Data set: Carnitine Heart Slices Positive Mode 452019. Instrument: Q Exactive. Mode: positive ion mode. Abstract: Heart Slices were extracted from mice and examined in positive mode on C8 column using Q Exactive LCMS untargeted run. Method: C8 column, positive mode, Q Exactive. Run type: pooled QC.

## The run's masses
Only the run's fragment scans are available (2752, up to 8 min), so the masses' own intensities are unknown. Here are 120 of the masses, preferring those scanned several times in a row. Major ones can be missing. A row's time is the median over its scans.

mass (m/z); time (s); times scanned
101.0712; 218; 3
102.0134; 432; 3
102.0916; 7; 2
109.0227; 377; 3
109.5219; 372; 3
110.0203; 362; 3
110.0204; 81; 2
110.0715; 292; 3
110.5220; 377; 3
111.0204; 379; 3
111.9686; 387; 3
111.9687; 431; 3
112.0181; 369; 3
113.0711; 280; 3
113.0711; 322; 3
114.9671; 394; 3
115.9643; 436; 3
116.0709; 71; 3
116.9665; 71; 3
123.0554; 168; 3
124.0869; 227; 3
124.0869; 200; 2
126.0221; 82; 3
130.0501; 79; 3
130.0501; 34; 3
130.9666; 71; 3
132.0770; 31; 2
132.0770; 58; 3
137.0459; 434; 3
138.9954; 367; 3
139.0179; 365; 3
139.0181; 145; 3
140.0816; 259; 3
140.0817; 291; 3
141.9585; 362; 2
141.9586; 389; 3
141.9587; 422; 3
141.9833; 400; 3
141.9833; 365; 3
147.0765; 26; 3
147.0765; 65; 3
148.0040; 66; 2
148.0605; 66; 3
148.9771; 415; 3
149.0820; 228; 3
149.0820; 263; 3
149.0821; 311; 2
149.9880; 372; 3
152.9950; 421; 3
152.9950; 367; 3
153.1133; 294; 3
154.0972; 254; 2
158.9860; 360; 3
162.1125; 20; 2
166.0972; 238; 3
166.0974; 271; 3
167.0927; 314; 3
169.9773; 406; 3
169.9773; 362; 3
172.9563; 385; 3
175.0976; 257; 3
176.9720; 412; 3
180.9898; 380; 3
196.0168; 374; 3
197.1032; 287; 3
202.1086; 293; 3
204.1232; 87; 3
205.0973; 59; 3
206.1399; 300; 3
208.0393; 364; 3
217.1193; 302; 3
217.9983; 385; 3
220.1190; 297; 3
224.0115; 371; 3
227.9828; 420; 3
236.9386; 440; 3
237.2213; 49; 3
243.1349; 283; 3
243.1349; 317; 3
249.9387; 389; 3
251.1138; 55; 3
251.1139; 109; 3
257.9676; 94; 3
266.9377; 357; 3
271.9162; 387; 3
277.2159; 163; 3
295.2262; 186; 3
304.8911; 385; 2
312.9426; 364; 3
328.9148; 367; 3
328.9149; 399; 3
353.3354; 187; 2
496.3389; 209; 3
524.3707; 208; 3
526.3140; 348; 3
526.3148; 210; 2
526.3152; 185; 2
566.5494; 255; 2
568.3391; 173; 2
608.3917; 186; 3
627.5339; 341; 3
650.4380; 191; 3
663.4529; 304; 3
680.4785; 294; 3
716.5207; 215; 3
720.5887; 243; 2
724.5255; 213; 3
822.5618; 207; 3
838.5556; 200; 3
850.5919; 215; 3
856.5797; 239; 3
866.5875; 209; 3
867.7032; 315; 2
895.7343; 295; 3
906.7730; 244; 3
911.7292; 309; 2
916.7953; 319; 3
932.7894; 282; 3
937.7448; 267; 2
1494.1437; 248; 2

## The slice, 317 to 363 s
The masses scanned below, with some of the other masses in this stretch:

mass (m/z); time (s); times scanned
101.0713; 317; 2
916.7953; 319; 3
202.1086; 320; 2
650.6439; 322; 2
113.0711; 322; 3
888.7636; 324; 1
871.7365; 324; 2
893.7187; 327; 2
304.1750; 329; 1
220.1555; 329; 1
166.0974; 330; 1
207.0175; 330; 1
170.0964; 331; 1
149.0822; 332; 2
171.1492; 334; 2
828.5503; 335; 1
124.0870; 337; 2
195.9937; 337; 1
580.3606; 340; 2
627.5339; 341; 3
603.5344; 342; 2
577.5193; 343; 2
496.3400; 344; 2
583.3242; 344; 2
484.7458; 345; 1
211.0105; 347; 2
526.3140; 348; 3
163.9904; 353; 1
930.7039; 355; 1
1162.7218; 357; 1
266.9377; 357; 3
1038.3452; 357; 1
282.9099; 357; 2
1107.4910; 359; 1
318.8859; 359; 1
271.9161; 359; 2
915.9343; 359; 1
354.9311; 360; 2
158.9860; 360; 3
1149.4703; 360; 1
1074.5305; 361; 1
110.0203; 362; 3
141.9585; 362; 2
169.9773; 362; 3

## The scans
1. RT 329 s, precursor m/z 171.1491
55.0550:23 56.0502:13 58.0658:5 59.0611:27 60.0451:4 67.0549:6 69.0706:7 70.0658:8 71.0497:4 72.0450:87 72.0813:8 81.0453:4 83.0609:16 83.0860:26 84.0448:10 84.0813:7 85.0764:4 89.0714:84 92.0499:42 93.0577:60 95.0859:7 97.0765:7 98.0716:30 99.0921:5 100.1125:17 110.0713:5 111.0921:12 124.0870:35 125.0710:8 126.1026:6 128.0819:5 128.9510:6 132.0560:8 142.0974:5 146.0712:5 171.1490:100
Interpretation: Likely formula C9H18N2O ([M+H]+, ion C9H19N2O+). (p = 0.76).
Peaks:
  55.0550 C4H7+ (C5H12N2O lost)
  56.0502 C3H6N+ (C6H13NO lost)
  58.0658 C3H8N+ (C6H11NO lost)
  59.0611 C2H7N2+ (C7H12O lost)
  60.0451 C2H6NO+ (C7H13N lost)
  67.0549 C5H7+ (C4H12N2O lost)
  69.0706 C5H9+ (C4H10N2O lost)
  70.0658 C4H8N+ (C5H11NO lost)
  71.0497 C4H7O+ (C5H12N2 lost)
  72.0450 C3H6NO+ (C6H13N lost)
  72.0813 C4H10N+ (C5H9NO lost)
  81.0453 C4H5N2+
  83.0609 C4H7N2+ (C5H12O lost)
  83.0860 C6H11+ (C3H8N2O lost)
  84.0448 C4H6NO+ (C5H13N lost)
  84.0813 C5H10N+ (C4H9NO lost)
  85.0764 C4H9N2+ (C5H10O lost)
  89.0714 C3H9N2O+ (C6H10 lost)
  92.0499 C6H6N+
  93.0577 C6H7N+•
  95.0859 C7H11+ (C2H8N2O lost)
  97.0765 C5H9N2+ (C4H10O lost)
  99.0921 C5H11N2+ (C4H8O lost)
  100.1125 C6H14N+ (C3H5NO lost)
  111.0921 C6H11N2+ (C3H8O lost)
  171.1490 precursor

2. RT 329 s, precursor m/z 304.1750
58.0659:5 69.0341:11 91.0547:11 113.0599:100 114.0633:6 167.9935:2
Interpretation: Likely C=C(C)C(=O)OCCOCCOCCOC(=O)C(=C)C (C14H22O6, [M+NH4]+). (p = 0.75).
Peaks:
  69.0341 C4H5O+
  91.0547 C7H7+
  113.0599 C6H9O2+ (C8H17NO4 lost)
Candidates for C14H22O6 [M+NH4]+, with the chance of each:
  C=C(C)C(=O)OCCOCCOCCOC(=O)C(=C)C (0.75)
  not listed (0.25)

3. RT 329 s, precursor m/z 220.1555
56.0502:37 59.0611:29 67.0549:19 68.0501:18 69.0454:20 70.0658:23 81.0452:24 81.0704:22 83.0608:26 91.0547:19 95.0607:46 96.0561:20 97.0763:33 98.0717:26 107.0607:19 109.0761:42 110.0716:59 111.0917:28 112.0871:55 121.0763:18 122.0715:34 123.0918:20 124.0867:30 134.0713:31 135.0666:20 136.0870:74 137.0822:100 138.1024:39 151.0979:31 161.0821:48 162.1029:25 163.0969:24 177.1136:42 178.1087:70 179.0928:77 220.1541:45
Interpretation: Best ion formula, uncertain: C11H18N5+. (p = 0.52).
Peaks:
  56.0502 C3H6N+ (C8H12N4 lost)
  59.0611 C2H7N2+ (C9H11N3 lost)
  67.0549 C5H7+ (C6H11N5 lost)
  68.0501 C4H6N+ (C7H12N4 lost)
  69.0454 C3H5N2+ (C8H13N3 lost)
  70.0658 C4H8N+ (C7H10N4 lost)
  81.0452 C4H5N2+ (C7H13N3 lost)
  81.0704 C6H9+ (C5H9N5 lost)
  83.0608 C4H7N2+ (C7H11N3 lost)
  91.0547 C7H7+ (C4H11N5 lost)
  95.0607 C5H7N2+ (C6H11N3 lost)
  96.0561 C4H6N3+ (C7H12N2 lost)
  97.0763 C5H9N2+ (C6H9N3 lost)
  98.0717 C4H8N3+ (C7H10N2 lost)
  107.0607 C6H7N2+ (C5H11N3 lost)
  109.0761 C6H9N2+ (C5H9N3 lost)
  110.0716 C5H8N3+ (C6H10N2 lost)
  111.0917 C6H11N2+ (C5H7N3 lost)
  112.0871 C5H10N3+ (C6H8N2 lost)
  121.0763 C7H9N2+ (C4H9N3 lost)
  122.0715 C6H8N3+ (C5H10N2 lost)
  123.0918 C7H11N2+ (C4H7N3 lost)
  124.0867 C6H10N3+ (C5H8N2 lost)
  134.0713 C7H8N3+ (C4H10N2 lost)
  135.0666 C6H7N4+ (C5H11N lost)
  136.0870 C7H10N3+ (C4H8N2 lost)
  137.0822 C6H9N4+ (C5H9N lost)
  138.1024 C7H12N3+ (C4H6N2 lost)
  151.0979 C7H11N4+ (C4H7N lost)
  161.0821 C8H9N4+ (C3H9N lost)
  162.1029 C9H12N3+ (C2H6N2 lost)
  178.1087 C8H12N5+ (C3H6 lost)
  220.1541 precursor

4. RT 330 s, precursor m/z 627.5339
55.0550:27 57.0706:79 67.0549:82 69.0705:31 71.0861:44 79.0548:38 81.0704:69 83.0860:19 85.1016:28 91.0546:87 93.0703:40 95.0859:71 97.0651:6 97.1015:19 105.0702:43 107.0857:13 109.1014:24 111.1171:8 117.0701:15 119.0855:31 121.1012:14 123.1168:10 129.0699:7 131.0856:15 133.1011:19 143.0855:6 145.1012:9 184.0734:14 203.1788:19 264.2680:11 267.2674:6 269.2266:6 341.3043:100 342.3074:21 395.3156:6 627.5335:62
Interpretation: Best ion formula, uncertain: C41H71O4+. (p = 0.51).
Peaks:
  55.0550 C4H7+
  57.0706 C4H9+
  67.0549 C5H7+
  69.0705 C5H9+
  71.0861 C5H11+
  79.0548 C6H7+
  81.0704 C6H9+
  83.0860 C6H11+
  85.1016 C6H13+
  91.0546 C7H7+
  93.0703 C7H9+
  95.0859 C7H11+
  97.0651 C6H9O+
  97.1015 C7H13+
  105.0702 C8H9+
  107.0857 C8H11+
  109.1014 C8H13+
  111.1171 C8H15+
  117.0701 C9H9+
  119.0855 C9H11+
  121.1012 C9H13+
  123.1168 C9H15+
  129.0699 C10H9+
  131.0856 C10H11+
  133.1011 C10H13+
  143.0855 C11H11+
  145.1012 C11H13+
  269.2266 C20H29+
  395.3156 C24H43O4+
  627.5335 precursor

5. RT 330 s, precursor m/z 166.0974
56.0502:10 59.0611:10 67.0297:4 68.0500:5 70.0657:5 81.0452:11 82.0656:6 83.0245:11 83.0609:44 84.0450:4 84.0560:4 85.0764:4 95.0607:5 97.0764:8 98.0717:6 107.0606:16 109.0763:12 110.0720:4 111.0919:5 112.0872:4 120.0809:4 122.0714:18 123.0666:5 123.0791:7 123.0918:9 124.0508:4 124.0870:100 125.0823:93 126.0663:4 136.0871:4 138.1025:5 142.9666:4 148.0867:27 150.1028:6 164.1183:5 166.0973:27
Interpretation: Likely formula C8H11N3O ([M+H]+, ion C8H12N3O+). (p = 0.86).
Peaks:
  56.0502 C3H6N+ (C5H6N2O lost)
  59.0611 C2H7N2+ (C6H5NO lost)
  68.0500 C4H6N+ (C4H6N2O lost)
  70.0657 C4H8N+ (C4H4N2O lost)
  81.0452 C4H5N2+ (C4H7NO lost)
  82.0656 C5H8N+ (C3H4N2O lost)
  83.0245 C3H3N2O+ (C5H9N lost)
  83.0609 C4H7N2+ (C4H5NO lost)
  95.0607 C5H7N2+ (C3H5NO lost)
  97.0764 C5H9N2+ (C3H3NO lost)
  98.0717 C4H8N3+ (C4H4O lost)
  107.0606 C6H7N2+ (C2H5NO lost)
  109.0763 C6H9N2+ (C2H3NO lost)
  110.0720 C5H8N3+ (C3H4O lost)
  111.0919 C6H11N2+ (C2HNO lost)
  122.0714 C6H8N3+ (C2H4O lost)
  123.0918 C7H11N2+ (HNCO lost)
  124.0508 C5H6N3O+ (C3H6 lost)
  124.0870 C6H10N3+ (C2H2O lost)
  138.1025 C7H12N3+ (CO lost)
  148.0867 C8H10N3+ (H2O lost)
  166.0973 precursor
Candidates for C8H11N3O [M+H]+, with the chance of each:
  N-(2,5-dimethylpyrimidin-4-yl)acetamide, CC(=O)Nc1nc(C)ncc1C (in silico) (0.09)
  CC(=O)Nc1cnc(C)nc1C (in silico) (0.04)
  CC(=O)Nc1nc(C)cnc1C (in silico) (0.04)
  not listed (0.83)

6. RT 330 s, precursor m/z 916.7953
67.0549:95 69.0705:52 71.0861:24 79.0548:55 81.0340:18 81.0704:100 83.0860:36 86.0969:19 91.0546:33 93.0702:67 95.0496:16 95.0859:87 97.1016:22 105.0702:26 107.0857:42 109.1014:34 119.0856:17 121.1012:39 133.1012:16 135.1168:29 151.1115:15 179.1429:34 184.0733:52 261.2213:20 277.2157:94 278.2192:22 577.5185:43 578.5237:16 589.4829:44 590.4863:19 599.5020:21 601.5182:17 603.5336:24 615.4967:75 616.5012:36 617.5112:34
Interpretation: Small ions: 135.1168 C10H15+, 133.1012 C10H13+, 121.1012 C9H13+, 119.0856 C9H11+, 109.1014 C8H13+, 107.0857 C8H11+, 105.0702 C8H9+, 97.1016 C7H13+, 95.0859 C7H11+, 95.0496 C6H7O+, 93.0702 C7H9+, 91.0546 C7H7+, 86.0969 C5H12N+, 83.0860 C6H11+, 81.0704 C6H9+, 81.0340 C5H5O+, 79.0548 C6H7+, 71.0861 C5H11+, 69.0705 C5H9+, 67.0549 C5H7+.

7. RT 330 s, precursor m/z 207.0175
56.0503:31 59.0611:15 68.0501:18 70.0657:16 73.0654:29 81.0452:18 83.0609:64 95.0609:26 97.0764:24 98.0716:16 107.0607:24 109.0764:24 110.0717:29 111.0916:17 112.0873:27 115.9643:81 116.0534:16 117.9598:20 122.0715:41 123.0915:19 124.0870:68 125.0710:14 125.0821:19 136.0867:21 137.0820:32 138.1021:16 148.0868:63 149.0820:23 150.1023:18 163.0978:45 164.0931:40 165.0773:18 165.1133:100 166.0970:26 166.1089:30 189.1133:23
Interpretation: Likely inorganic or metal-containing ion. A better scan would help confirm this. (p = 0.78)

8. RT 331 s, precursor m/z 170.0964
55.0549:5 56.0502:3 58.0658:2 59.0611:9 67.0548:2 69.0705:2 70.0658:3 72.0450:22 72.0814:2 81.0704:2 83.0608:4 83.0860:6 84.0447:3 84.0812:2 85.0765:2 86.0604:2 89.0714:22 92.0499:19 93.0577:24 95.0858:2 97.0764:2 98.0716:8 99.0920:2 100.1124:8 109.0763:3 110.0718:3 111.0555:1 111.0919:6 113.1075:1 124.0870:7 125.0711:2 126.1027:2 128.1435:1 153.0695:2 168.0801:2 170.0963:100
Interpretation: Composition C12H12N+; not identified further.

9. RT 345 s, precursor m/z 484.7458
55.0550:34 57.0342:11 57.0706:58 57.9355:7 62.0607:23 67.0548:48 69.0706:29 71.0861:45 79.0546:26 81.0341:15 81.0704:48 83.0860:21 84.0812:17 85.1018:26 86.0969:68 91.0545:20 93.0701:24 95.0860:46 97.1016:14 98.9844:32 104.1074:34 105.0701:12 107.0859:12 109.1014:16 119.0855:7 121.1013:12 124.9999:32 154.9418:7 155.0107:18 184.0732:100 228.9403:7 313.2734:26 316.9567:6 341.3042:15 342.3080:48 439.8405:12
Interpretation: Small ions: 121.1013 C9H13+, 119.0855 C9H11+, 109.1014 C8H13+, 107.0859 C8H11+, 105.0701 C8H9+, 104.1074 C5H14NO+, 97.1016 C7H13+, 95.0860 C7H11+, 93.0701 C7H9+, 91.0545 C7H7+, 86.0969 C5H12N+, 85.1018 C6H13+, 84.0812 C5H10N+, 83.0860 C6H11+, 81.0704 C6H9+, 81.0341 C5H5O+, 79.0546 C6H7+, 71.0861 C5H11+, 69.0706 C5H9+, 67.0548 C5H7+, 62.0607 C2H8NO+, 57.0706 C4H9+, 57.0342 C3H5O+, 55.0550 C4H7+.

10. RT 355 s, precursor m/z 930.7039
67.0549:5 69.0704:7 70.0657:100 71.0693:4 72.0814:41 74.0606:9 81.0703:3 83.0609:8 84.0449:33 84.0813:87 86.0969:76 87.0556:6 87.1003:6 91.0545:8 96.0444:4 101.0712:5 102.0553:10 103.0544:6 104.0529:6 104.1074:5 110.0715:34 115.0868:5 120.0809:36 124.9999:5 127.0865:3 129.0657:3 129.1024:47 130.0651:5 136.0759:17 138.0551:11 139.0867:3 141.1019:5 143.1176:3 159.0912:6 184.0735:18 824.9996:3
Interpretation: Small ions: 136.0759 C8H10NO+, 120.0809 C8H10N+, 110.0715 C5H8N3+, 103.0544 C8H7+, 102.0553 C4H8NO2+, 101.0712 C4H9N2O+, 91.0545 C7H7+, 87.0556 C3H7N2O+, 86.0969 C5H12N+, 84.0813 C5H10N+, 84.0449 C4H6NO+, 83.0609 C4H7N2+, 74.0606 C3H8NO+, 72.0814 C4H10N+, 70.0657 C4H8N+, 69.0704 C5H9+, 67.0549 C5H7+.

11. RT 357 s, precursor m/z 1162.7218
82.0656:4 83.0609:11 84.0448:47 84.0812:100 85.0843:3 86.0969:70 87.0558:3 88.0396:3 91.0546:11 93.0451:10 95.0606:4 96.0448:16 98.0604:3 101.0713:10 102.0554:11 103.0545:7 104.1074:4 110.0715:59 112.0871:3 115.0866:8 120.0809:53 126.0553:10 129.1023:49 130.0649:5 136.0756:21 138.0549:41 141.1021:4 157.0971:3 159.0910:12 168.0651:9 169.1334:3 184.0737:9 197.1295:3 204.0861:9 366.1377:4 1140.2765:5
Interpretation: Small ions: 130.0649 C9H8N+, 126.0553 C6H8NO2+, 120.0809 C8H10N+, 115.0866 C5H11N2O+, 110.0715 C5H8N3+, 103.0545 C8H7+, 102.0554 C4H8NO2+, 101.0713 C4H9N2O+, 96.0448 C5H6NO+, 93.0451 C5H5N2+, 91.0546 C7H7+, 86.0969 C5H12N+, 84.0812 C5H10N+, 84.0448 C4H6NO+, 83.0609 C4H7N2+.

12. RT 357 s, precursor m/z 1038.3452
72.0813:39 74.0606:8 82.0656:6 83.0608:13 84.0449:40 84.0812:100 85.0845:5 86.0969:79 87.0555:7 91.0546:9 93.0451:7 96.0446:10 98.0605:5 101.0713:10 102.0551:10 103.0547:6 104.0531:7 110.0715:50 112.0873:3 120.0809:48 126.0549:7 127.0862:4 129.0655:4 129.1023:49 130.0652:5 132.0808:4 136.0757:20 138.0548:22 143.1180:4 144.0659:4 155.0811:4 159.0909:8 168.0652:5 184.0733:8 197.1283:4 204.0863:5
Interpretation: Small ions: 130.0652 C9H8N+, 120.0809 C8H10N+, 110.0715 C5H8N3+, 103.0547 C8H7+, 102.0551 C4H8NO2+, 101.0713 C4H9N2O+, 96.0446 C5H6NO+, 93.0451 C5H5N2+, 91.0546 C7H7+, 87.0555 C3H7N2O+, 86.0969 C5H12N+, 84.0812 C5H10N+, 84.0449 C4H6NO+, 83.0608 C4H7N2+, 82.0656 C5H8N+, 74.0606 C3H8NO+, 72.0813 C4H10N+.

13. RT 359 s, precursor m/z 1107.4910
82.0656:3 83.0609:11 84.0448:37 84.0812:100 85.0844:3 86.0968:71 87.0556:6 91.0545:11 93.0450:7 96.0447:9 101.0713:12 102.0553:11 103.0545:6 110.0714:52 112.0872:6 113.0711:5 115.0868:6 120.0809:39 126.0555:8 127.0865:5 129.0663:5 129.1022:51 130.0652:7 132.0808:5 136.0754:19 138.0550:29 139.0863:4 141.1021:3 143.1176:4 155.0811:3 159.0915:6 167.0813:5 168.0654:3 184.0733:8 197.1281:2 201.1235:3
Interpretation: Small ions: 159.0915 C10H11N2+, 130.0652 C9H8N+, 126.0555 C6H8NO2+, 120.0809 C8H10N+, 115.0868 C5H11N2O+, 112.0872 C5H10N3+, 110.0714 C5H8N3+, 103.0545 C8H7+, 102.0553 C4H8NO2+, 101.0713 C4H9N2O+, 96.0447 C5H6NO+, 93.0450 C5H5N2+, 91.0545 C7H7+, 87.0556 C3H7N2O+, 86.0968 C5H12N+, 84.0812 C5H10N+, 84.0448 C4H6NO+, 83.0609 C4H7N2+.

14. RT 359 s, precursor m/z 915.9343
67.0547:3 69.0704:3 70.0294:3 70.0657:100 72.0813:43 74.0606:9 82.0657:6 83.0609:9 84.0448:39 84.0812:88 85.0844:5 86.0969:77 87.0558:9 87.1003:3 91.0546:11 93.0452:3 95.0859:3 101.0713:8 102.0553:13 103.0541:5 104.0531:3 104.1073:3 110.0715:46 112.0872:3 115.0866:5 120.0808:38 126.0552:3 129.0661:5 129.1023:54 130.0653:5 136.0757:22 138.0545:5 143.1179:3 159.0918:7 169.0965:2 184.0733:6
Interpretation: Small ions: 159.0918 C10H11N2+, 130.0653 C9H8N+, 120.0808 C8H10N+, 110.0715 C5H8N3+, 103.0541 C8H7+, 102.0553 C4H8NO2+, 101.0713 C4H9N2O+, 91.0546 C7H7+, 87.0558 C3H7N2O+, 86.0969 C5H12N+, 84.0812 C5H10N+, 84.0448 C4H6NO+, 83.0609 C4H7N2+, 82.0657 C5H8N+, 74.0606 C3H8NO+, 72.0813 C4H10N+, 70.0657 C4H8N+.

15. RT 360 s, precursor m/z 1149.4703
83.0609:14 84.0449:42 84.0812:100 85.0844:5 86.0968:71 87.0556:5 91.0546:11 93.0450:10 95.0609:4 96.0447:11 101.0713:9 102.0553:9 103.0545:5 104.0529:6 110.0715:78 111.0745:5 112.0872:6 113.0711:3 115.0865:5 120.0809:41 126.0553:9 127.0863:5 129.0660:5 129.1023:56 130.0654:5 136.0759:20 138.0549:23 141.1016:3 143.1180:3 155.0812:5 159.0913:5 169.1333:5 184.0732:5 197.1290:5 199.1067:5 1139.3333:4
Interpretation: Small ions: 129.0660 C5H9N2O2+, 126.0553 C6H8NO2+, 120.0809 C8H10N+, 115.0865 C5H11N2O+, 112.0872 C5H10N3+, 110.0715 C5H8N3+, 103.0545 C8H7+, 102.0553 C4H8NO2+, 101.0713 C4H9N2O+, 96.0447 C5H6NO+, 93.0450 C5H5N2+, 91.0546 C7H7+, 87.0556 C3H7N2O+, 86.0968 C5H12N+, 84.0812 C5H10N+, 84.0449 C4H6NO+, 83.0609 C4H7N2+.

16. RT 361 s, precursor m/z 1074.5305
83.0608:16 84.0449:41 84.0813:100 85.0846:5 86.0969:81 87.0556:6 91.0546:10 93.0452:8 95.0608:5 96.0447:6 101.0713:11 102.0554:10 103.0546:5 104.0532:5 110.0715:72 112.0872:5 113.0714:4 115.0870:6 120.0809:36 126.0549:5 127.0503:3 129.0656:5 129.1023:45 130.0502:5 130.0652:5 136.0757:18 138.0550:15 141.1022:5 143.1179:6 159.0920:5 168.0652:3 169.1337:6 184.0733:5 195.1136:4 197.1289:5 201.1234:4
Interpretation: Small ions: 130.0502 C5H8NO3+, 129.0656 C5H9N2O2+, 120.0809 C8H10N+, 115.0870 C5H11N2O+, 110.0715 C5H8N3+, 103.0546 C8H7+, 102.0554 C4H8NO2+, 101.0713 C4H9N2O+, 96.0447 C5H6NO+, 95.0608 C5H7N2+, 93.0452 C5H5N2+, 91.0546 C7H7+, 87.0556 C3H7N2O+, 86.0969 C5H12N+, 84.0813 C5H10N+, 84.0449 C4H6NO+, 83.0608 C4H7N2+.

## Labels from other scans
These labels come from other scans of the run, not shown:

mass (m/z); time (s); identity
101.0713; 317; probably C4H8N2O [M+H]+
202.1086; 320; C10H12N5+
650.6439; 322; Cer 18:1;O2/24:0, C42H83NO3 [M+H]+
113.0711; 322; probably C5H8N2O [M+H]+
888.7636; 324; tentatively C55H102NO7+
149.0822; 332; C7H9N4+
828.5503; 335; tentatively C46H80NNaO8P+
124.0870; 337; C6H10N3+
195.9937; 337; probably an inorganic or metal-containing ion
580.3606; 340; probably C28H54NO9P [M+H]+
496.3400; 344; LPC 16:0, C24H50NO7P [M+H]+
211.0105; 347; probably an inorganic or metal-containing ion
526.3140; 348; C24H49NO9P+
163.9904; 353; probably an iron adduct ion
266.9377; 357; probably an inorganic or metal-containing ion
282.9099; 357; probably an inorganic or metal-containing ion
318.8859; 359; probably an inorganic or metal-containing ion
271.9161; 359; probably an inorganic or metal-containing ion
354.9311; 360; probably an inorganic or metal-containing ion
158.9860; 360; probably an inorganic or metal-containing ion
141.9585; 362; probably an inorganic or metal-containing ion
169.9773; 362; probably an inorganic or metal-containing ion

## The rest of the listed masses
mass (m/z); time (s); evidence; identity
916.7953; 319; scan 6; unassigned
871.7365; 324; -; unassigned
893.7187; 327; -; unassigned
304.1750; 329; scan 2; likely C=C(C)C(=O)OCCOCCOCCOC(=O)C(=C)C, C14H22O6 [M+NH4]+, usually a lab contaminant
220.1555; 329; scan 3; tentatively C11H18N5+
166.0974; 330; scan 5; probably C8H11N3O [M+H]+
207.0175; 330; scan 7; probably an inorganic or metal-containing ion
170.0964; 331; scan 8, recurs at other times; probably C12H12N+ (perhaps background, or a peak's tail)
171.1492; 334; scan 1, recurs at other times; probably C9H18N2O [M+H]+ (perhaps background, or a peak's tail)
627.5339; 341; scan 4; tentatively C41H71O4+
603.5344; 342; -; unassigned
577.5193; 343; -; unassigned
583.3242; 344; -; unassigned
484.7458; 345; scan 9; unassigned
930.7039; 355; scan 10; unassigned
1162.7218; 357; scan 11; unassigned
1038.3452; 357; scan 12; unassigned
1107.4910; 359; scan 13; unassigned
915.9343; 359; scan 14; unassigned
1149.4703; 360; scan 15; unassigned
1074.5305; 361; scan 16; unassigned
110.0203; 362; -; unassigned